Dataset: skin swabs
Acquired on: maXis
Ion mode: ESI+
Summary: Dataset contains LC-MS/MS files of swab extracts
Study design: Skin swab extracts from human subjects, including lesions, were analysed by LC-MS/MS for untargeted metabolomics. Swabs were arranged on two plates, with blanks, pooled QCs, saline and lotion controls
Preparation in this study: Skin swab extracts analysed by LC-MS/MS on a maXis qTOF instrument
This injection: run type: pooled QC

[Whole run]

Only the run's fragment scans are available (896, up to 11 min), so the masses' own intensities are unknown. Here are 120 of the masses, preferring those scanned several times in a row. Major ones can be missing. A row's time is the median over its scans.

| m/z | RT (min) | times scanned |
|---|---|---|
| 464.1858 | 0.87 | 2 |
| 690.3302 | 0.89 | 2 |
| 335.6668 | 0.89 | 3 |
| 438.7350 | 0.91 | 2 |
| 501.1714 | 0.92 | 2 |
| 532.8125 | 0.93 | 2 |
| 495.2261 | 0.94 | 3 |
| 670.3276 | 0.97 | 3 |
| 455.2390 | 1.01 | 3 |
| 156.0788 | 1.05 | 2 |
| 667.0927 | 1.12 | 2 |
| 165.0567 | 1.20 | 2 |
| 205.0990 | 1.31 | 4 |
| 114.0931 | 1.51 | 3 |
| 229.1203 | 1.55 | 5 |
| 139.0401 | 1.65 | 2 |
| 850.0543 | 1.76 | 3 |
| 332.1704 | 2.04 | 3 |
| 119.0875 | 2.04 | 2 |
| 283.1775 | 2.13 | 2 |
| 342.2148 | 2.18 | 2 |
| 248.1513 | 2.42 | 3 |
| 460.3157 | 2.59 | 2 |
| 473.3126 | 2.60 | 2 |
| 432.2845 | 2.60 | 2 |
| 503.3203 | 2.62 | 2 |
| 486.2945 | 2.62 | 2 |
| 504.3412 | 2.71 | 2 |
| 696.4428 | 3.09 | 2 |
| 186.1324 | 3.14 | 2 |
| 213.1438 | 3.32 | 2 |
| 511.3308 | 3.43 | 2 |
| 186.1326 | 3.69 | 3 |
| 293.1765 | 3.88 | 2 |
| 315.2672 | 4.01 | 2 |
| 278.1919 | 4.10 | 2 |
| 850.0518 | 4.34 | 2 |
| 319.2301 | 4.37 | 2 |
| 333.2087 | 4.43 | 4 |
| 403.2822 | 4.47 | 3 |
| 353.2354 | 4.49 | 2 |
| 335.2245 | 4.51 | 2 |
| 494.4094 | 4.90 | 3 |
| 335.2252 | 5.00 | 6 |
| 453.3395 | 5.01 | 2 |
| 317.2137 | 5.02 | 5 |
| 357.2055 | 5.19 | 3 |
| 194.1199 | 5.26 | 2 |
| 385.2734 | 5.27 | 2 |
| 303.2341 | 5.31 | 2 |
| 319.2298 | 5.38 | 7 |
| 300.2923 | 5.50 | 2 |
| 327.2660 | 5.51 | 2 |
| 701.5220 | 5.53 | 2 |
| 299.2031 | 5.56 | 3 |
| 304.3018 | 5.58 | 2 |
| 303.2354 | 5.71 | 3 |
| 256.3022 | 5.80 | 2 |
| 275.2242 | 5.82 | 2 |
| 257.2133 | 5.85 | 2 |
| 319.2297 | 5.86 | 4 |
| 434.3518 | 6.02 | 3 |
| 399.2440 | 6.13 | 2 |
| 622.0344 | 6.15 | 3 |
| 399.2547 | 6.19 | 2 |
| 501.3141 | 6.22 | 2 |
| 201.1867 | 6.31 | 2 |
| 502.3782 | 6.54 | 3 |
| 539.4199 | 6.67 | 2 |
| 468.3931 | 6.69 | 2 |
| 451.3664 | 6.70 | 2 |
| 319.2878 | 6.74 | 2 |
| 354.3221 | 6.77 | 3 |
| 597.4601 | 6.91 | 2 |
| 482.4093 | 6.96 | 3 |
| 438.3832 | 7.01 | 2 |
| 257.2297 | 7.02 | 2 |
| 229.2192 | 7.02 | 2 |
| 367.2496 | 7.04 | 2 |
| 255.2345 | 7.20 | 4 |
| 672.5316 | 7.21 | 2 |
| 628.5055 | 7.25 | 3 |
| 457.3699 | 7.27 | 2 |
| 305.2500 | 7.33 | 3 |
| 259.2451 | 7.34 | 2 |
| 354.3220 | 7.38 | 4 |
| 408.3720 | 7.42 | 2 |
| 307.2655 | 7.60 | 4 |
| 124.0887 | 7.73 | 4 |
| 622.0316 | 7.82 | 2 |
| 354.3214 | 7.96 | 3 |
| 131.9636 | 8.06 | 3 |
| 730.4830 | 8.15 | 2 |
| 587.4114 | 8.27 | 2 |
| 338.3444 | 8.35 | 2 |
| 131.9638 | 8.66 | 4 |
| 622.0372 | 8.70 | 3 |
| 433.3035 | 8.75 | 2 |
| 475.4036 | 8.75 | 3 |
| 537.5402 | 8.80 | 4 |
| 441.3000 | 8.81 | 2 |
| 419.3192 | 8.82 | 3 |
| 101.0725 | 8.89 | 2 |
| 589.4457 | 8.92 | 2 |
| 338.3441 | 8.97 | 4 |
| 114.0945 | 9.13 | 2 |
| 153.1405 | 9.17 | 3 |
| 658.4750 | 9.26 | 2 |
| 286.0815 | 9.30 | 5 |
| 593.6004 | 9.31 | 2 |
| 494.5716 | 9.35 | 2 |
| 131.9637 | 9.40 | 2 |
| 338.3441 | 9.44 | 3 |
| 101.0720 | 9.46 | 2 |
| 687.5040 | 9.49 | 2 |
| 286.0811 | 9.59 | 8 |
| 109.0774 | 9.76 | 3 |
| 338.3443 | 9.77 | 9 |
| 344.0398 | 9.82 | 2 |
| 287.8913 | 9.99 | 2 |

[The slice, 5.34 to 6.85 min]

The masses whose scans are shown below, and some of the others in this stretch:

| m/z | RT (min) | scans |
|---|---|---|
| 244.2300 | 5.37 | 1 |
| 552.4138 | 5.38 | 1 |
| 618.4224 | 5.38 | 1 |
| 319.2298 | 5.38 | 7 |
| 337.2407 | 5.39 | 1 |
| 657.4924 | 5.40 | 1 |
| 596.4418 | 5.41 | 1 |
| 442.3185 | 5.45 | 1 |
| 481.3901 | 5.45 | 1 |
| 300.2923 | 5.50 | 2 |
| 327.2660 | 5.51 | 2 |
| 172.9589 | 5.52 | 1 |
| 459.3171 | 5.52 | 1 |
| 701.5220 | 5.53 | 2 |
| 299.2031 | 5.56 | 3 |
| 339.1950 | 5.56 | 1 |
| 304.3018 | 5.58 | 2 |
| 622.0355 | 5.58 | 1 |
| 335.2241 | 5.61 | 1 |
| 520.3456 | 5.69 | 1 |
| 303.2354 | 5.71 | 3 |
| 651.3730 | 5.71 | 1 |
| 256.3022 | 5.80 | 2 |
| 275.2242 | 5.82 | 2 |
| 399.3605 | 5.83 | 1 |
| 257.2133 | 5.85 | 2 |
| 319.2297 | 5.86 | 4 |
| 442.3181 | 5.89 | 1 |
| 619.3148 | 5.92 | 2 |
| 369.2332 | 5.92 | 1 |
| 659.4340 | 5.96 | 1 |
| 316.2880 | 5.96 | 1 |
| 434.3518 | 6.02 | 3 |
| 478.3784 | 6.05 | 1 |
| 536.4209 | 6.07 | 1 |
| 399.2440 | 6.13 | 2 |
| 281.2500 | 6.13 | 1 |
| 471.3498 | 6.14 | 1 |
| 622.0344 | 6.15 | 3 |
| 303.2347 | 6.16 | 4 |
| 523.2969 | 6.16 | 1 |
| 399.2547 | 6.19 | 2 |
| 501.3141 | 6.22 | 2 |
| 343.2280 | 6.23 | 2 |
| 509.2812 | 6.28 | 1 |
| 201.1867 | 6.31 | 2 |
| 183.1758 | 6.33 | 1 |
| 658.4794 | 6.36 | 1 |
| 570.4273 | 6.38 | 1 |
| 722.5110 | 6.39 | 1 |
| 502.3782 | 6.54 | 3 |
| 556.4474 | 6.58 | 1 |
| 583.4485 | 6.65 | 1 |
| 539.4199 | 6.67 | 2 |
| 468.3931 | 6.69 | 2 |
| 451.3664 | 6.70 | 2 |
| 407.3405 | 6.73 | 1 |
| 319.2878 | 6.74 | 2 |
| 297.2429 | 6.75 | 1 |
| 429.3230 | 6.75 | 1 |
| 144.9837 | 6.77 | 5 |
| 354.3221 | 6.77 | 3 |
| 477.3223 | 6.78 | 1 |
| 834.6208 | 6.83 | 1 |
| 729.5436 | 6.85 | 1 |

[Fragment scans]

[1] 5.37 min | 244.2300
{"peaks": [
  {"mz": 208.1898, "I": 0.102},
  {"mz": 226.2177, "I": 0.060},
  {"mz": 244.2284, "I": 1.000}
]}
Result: Tentative composition C14H30NO2+. A better scan would help confirm this.

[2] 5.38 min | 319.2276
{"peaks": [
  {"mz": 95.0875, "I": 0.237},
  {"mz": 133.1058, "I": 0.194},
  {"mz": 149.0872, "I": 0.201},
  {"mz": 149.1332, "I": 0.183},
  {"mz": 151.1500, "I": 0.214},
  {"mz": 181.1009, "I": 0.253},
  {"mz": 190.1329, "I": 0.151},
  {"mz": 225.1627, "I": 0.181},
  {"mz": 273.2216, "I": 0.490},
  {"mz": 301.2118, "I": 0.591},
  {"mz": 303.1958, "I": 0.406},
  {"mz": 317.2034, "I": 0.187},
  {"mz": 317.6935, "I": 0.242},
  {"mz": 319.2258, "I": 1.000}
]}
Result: Likely formula C20H30O3 ([M+H]+, ion C20H31O3+).

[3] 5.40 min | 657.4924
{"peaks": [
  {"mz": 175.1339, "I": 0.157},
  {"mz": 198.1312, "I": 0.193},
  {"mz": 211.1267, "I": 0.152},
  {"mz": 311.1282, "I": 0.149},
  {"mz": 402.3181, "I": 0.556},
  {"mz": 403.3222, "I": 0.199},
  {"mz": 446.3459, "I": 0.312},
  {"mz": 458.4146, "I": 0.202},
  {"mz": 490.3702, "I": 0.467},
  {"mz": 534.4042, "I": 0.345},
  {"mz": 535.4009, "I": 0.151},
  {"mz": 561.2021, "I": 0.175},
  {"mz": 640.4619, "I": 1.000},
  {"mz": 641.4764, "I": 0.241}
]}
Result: Neutral losses: NH3 to 640.4619. No confident formula. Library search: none.

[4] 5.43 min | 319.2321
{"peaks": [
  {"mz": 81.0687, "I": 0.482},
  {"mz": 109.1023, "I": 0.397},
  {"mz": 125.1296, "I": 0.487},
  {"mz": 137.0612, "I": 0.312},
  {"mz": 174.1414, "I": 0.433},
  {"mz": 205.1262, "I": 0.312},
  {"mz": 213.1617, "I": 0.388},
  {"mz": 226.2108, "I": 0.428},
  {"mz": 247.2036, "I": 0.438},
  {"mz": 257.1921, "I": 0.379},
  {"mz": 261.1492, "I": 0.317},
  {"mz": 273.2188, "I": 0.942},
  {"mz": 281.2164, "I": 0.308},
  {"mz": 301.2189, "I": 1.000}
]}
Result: Neutral losses: H2O to 301.2189. Fragments with one fitting formula: 109.1023 C8H13+. No confident formula. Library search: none.

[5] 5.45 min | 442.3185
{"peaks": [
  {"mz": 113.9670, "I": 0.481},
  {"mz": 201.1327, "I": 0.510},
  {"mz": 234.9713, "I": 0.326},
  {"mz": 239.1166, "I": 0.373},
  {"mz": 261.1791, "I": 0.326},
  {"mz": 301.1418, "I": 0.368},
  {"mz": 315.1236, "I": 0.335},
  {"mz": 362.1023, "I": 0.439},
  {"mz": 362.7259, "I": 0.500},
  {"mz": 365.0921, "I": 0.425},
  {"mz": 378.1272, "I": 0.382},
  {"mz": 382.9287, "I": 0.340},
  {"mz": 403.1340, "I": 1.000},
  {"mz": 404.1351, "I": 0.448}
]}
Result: Tentative composition C22H45NNaO6+. This ion alone may not settle the call. Much of the strong signal is not assigned to this ion.

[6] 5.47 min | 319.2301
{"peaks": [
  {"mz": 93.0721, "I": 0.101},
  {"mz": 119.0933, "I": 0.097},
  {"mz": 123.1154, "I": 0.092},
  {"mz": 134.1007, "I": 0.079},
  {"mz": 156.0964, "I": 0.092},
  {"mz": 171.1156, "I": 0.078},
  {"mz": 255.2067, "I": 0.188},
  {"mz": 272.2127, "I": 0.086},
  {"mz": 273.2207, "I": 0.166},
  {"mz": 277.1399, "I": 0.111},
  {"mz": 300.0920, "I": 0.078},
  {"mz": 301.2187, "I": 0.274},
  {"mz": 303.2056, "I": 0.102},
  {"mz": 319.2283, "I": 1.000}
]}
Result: Composition C20H31O3+; not identified further. A better scan would help confirm this.

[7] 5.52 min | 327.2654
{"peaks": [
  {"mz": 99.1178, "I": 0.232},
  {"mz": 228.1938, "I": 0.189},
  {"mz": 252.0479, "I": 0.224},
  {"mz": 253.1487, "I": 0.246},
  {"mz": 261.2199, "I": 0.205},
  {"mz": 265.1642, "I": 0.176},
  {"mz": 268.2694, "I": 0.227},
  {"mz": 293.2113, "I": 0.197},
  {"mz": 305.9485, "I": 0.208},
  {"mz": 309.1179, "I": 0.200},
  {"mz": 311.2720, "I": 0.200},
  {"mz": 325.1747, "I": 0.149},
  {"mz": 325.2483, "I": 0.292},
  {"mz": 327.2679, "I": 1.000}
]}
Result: Tentative composition C18H35N2O3+. A better scan would help confirm this.

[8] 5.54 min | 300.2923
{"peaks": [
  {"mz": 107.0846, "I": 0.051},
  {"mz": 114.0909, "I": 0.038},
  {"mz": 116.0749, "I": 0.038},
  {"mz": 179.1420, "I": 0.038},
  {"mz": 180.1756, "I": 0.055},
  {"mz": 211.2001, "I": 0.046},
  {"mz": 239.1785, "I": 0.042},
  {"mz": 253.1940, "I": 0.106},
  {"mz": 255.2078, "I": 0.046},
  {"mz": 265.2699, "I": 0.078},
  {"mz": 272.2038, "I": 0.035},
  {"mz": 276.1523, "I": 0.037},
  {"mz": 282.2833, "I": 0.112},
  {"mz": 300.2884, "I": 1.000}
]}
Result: Tentative composition C18H38NO2+. A better scan would help confirm this.

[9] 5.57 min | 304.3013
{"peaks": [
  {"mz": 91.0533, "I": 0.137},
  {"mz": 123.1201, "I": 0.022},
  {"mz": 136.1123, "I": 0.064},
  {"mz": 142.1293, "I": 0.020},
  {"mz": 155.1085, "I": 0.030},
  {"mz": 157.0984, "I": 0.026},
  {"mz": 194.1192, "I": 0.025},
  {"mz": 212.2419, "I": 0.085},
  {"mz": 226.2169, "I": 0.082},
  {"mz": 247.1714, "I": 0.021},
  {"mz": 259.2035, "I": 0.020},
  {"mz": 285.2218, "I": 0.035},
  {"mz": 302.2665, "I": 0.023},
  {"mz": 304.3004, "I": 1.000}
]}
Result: Tentative composition C21H38N+.

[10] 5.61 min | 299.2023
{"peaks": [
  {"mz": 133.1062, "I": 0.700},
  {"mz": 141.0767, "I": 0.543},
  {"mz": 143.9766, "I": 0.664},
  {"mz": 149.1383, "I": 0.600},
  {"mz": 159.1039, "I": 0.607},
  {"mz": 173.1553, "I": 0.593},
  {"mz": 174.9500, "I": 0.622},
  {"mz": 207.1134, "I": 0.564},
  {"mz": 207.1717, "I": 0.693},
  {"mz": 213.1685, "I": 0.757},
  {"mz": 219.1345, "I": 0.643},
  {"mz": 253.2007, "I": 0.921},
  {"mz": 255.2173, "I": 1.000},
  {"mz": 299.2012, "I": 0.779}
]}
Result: Tentative composition C20H27O2+. A better scan would help confirm this. Much of the strong signal is not assigned to this ion.

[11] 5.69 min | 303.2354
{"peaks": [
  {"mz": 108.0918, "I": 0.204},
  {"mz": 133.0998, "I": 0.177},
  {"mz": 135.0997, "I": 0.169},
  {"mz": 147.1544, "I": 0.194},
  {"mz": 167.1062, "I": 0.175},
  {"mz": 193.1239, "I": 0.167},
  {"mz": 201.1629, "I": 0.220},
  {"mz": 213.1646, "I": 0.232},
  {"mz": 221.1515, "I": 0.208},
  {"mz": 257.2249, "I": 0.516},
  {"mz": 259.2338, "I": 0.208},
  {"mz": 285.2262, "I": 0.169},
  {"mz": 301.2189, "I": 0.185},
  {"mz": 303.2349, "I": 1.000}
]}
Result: Composition C20H31O2+; not identified further. A better scan would help confirm this.

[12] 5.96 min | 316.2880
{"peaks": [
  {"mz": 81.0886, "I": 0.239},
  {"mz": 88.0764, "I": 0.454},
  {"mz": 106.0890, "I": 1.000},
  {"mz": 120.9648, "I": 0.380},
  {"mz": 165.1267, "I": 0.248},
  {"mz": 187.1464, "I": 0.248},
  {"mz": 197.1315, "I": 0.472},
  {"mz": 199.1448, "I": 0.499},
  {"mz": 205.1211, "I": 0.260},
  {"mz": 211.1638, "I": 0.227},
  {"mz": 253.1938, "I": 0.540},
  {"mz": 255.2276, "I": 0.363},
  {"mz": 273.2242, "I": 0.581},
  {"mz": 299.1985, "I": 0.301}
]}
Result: Tentative composition C18H38NO3+. A better scan would help confirm this. Much of the strong signal is not assigned to this ion.

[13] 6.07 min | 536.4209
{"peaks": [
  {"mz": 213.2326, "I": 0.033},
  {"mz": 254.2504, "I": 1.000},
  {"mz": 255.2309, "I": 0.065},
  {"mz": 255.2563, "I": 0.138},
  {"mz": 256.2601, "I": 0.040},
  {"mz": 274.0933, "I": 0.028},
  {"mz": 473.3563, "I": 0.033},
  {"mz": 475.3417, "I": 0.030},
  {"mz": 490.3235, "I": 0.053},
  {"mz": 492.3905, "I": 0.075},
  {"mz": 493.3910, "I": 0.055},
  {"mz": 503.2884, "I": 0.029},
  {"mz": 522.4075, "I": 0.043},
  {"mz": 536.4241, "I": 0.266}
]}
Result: Ranked ion formulas (unconfirmed): C34H54N3O2+, score 0.10. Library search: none.

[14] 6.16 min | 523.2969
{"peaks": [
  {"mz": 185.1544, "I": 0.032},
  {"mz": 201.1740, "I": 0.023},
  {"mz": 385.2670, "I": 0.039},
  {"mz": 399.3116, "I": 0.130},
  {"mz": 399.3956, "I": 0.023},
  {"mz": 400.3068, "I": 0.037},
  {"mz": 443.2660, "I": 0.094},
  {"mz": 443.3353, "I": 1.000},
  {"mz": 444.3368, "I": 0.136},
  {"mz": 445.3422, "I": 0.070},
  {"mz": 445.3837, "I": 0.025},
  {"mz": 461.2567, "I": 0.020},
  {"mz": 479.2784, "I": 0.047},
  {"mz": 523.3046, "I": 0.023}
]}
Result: Tentative composition C23H48NaO9S+. A better scan would help confirm this. Estimated probability 0.71.
Annotated peaks: 443.3353 = C23H48NaO6+ loss of SO3; 399.3116 = C21H44NaO5+ loss of C2H4O4S
Possible structures for C23H48O9S [M+Na]+ (probability): CCCCCCCCCCCCCOCCOCCOCCOCCOCCOS(=O)(=O)O, p=0.39; none of these, p=0.61

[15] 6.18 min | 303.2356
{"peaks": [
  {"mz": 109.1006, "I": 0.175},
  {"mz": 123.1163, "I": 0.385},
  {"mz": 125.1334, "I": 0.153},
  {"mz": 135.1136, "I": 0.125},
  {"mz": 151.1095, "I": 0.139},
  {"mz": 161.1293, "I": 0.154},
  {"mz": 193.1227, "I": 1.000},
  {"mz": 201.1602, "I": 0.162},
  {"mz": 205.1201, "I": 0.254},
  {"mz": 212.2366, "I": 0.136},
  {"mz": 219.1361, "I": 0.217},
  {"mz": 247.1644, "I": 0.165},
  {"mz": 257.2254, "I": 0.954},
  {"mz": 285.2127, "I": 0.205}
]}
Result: Fragments with one fitting formula: 125.1334 C9H17+. No confident formula. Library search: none.

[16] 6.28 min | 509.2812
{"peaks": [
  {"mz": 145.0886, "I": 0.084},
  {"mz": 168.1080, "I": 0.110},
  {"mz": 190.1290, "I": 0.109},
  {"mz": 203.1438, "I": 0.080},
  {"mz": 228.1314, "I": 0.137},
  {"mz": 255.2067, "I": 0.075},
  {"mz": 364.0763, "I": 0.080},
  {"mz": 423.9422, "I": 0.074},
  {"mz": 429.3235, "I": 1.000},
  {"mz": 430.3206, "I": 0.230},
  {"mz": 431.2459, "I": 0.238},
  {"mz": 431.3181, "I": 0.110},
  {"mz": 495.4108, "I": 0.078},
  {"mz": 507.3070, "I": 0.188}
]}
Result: Tentative composition C22H46NaO9S+. A better scan would help confirm this. Much of the strong signal is not assigned to this ion.

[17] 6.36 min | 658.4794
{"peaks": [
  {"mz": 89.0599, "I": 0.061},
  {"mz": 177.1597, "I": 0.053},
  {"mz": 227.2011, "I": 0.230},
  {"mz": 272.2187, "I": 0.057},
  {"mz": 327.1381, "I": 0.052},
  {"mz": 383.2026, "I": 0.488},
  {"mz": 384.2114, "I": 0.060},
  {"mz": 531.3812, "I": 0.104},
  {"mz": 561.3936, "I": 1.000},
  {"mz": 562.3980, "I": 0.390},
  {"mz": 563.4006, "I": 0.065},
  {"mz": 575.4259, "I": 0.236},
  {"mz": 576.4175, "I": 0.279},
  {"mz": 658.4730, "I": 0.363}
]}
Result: Tentative composition C32H68NO12+. A better scan would help confirm this. Estimated probability 0.60.
Annotated peaks: 658.4730 = precursor; 561.3936 = C30H57O9+; 272.2187 = C15H30NO3+; 227.2011 = C14H27O2+; 89.0599 = C4H9O2+

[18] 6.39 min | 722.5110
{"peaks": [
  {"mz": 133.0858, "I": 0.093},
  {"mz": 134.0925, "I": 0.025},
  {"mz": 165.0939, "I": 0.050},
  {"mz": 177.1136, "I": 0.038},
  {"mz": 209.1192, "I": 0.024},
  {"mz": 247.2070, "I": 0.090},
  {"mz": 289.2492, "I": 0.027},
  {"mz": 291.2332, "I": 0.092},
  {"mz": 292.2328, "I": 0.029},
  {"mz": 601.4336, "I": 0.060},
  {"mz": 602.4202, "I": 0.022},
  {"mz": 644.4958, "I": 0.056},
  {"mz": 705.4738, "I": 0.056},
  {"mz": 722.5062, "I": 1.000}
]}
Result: Tentative composition C37H72NO12+. Estimated probability 0.58.
Annotated peaks: 722.5062 = precursor; 705.4738 = C37H69O12+ loss of NH3; 602.4202 = C32H60NO9+ loss of C5H12O3; 601.4336 = C33H61O9+ loss of C4H11NO3; 291.2332 = C19H31O2+; 289.2492 = C20H33O+; 247.2070 = C17H27O+; 177.1136 = C8H17O4+; 133.0858 = C6H13O3+

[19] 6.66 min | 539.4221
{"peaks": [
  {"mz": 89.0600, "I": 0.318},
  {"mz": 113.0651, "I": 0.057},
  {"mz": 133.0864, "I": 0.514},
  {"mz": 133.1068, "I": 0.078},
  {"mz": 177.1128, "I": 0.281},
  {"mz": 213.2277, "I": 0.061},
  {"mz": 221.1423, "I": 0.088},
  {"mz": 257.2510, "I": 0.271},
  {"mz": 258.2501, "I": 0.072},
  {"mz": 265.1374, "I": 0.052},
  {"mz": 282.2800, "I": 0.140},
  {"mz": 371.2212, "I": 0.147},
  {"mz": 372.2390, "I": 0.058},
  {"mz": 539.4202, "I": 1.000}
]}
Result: Fragments with one fitting formula: 89.0600 C4H9O2+. Possible markers: 89.0600 (polyethylene glycol unit). No confident formula. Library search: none.

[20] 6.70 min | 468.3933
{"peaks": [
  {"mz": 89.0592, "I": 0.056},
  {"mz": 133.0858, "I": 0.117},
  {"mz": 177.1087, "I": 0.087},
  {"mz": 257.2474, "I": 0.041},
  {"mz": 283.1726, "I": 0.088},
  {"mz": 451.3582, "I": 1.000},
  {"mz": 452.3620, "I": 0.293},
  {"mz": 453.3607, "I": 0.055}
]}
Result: Likely Hexaethylene glycol monododecyl ether, CCCCCCCCCCCCOCCOCCOCCOCCOCCOCCO or a close isomer (C24H50O7, [M+NH4]+). Estimated probability 0.70. Class: Organooxygen compounds.
Annotated peaks: 451.3582 = C24H51O7+ loss of NH3; 283.1726 = C12H27O7+ loss of C12H27N; 257.2474 = C16H33O2+

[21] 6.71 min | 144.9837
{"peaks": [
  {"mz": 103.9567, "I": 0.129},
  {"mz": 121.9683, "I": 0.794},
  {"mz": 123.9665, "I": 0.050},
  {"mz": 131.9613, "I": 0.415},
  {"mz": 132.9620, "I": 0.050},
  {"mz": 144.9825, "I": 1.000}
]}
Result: Tentative composition C5H2N2NaS+. A better scan would help confirm this. Much of the strong signal is not assigned to this ion.

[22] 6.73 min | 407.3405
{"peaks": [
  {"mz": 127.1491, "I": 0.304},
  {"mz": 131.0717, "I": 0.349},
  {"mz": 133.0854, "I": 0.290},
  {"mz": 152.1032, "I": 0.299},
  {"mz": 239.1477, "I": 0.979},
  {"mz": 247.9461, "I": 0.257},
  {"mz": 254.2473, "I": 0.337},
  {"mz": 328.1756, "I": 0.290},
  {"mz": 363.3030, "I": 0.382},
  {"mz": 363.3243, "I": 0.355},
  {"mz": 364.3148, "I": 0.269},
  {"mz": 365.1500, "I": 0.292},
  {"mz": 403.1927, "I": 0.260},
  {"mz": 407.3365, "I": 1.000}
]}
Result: Composition C22H47O6+; not identified further. A better scan would help confirm this.

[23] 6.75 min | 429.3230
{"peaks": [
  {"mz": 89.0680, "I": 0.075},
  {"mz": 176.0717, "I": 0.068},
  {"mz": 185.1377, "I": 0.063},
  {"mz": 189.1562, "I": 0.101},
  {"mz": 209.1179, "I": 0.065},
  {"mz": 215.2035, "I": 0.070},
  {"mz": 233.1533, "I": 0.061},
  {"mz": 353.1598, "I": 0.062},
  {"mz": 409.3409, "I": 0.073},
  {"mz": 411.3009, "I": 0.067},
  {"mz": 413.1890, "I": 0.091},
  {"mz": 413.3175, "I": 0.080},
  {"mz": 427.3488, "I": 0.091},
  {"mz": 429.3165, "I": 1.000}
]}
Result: Tentative composition C22H46NaO6+. This ion alone may not settle the call.

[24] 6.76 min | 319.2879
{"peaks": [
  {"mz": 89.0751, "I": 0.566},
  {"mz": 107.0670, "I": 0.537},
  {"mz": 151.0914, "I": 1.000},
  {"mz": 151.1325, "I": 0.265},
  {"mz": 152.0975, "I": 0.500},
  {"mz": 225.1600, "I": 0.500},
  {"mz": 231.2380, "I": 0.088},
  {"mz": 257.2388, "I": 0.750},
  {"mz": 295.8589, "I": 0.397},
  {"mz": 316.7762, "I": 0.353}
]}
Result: Tentative composition C18H39O4+. A better scan would help confirm this. Much of the strong signal is not assigned to this ion.

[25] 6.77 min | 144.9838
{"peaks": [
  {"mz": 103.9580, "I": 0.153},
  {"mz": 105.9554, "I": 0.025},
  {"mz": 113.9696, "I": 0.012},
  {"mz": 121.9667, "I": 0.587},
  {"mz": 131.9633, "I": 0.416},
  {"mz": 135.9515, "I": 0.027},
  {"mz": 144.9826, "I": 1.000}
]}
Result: Probably not a sample metabolite as such: chromium adduct ion, CrC2H7NO3+. Estimated probability 0.86.

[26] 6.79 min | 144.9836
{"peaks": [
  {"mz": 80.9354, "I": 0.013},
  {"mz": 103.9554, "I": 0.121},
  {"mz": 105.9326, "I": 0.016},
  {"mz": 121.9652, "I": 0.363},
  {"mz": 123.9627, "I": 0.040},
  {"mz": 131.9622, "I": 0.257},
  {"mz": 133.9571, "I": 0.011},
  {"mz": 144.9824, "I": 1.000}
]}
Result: Tentative composition C5H2N2NaS+. A better scan would help confirm this.

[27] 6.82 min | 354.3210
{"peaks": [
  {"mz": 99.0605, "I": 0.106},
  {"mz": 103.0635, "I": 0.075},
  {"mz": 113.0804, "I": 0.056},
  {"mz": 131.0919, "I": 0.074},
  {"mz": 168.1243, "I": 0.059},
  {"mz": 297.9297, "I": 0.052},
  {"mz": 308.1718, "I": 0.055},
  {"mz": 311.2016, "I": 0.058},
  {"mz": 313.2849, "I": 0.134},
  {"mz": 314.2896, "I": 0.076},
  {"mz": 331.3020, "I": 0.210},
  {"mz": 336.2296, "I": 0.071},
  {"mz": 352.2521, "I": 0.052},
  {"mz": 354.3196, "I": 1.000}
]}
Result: Fragments with one fitting formula: 113.0804 C4H9N4+. No confident formula. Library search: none.

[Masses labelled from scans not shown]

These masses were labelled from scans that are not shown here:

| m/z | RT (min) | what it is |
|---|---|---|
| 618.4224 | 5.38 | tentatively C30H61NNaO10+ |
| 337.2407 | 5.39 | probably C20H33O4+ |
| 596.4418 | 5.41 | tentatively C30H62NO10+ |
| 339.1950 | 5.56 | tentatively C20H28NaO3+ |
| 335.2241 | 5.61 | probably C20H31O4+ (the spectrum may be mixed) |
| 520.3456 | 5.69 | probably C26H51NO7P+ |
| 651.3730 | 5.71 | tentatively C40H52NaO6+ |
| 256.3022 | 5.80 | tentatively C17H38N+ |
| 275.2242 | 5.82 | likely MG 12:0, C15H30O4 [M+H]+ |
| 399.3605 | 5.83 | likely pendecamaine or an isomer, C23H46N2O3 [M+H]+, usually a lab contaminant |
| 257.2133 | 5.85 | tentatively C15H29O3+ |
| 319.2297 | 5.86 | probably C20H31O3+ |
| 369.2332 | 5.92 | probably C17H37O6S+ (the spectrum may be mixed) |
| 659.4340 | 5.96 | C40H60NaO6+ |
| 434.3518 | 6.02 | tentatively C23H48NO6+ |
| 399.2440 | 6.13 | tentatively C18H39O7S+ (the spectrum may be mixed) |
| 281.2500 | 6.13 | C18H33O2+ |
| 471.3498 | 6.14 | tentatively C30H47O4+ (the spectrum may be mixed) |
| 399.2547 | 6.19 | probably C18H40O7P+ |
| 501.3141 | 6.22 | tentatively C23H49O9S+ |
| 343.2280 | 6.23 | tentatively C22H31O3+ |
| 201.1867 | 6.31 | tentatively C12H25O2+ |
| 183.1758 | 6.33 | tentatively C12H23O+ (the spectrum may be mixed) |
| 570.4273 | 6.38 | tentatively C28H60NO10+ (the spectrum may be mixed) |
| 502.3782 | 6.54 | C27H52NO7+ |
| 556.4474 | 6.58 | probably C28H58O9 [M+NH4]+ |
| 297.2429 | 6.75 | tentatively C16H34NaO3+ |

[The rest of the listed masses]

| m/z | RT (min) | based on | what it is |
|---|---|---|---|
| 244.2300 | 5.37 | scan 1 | tentatively C14H30NO2+ |
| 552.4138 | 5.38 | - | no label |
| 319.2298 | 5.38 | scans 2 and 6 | probably C20H30O3 [M+H]+ |
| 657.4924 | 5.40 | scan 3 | no label |
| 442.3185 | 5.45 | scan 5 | tentatively C22H45NNaO6+ (the spectrum may be mixed) |
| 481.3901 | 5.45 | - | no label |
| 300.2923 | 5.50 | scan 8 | tentatively C18H38NO2+ |
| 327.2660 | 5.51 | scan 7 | tentatively C18H35N2O3+ |
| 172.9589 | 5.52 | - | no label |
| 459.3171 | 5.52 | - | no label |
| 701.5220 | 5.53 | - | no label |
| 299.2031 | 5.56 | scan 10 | tentatively C20H27O2+ (the spectrum may be mixed) |
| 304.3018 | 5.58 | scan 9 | tentatively C21H38N+ |
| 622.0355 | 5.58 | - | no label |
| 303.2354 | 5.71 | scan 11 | probably C20H31O2+ |
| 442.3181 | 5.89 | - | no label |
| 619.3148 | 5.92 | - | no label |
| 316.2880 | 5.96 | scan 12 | tentatively C18H38NO3+ (the spectrum may be mixed) |
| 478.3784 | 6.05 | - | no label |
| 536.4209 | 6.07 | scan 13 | no label |
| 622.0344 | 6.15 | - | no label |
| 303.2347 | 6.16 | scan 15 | no label |
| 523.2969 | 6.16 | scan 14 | tentatively C23H48NaO9S+ |
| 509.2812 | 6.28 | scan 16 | tentatively C22H46NaO9S+ (the spectrum may be mixed) |
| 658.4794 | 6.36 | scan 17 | tentatively C32H68NO12+ |
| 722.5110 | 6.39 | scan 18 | tentatively C37H72NO12+ |
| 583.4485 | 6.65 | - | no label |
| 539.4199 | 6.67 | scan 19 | no label |
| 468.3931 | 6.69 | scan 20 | likely Hexaethylene glycol monododecyl ether or an isomer, C24H50O7 [M+NH4]+, usually a lab contaminant |
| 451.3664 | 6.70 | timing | probably [M+H]+ of the molecule that gives 468.3931 (likely Hexaethylene glycol monododecyl ether or an isomer), usually a lab contaminant |
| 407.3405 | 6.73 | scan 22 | probably C22H47O6+ |
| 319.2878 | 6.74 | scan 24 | tentatively C18H39O4+ (the spectrum may be mixed) |
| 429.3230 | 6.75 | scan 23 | tentatively C22H46NaO6+ |
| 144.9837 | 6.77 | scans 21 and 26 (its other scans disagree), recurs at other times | tentatively C5H2N2NaS+ (the spectrum may be mixed) (perhaps background, or a peak's tail) |
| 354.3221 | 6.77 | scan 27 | no label |
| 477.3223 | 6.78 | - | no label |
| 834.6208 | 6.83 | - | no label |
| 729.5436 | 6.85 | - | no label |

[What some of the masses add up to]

- At 6.69 min, 2 masses probably come from one molecule, likely Hexaethylene glycol monododecyl ether or an isomer (C24H50O7), usually a lab contaminant: 468.3931 [M+NH4]+ and 451.3664 [M+H]+.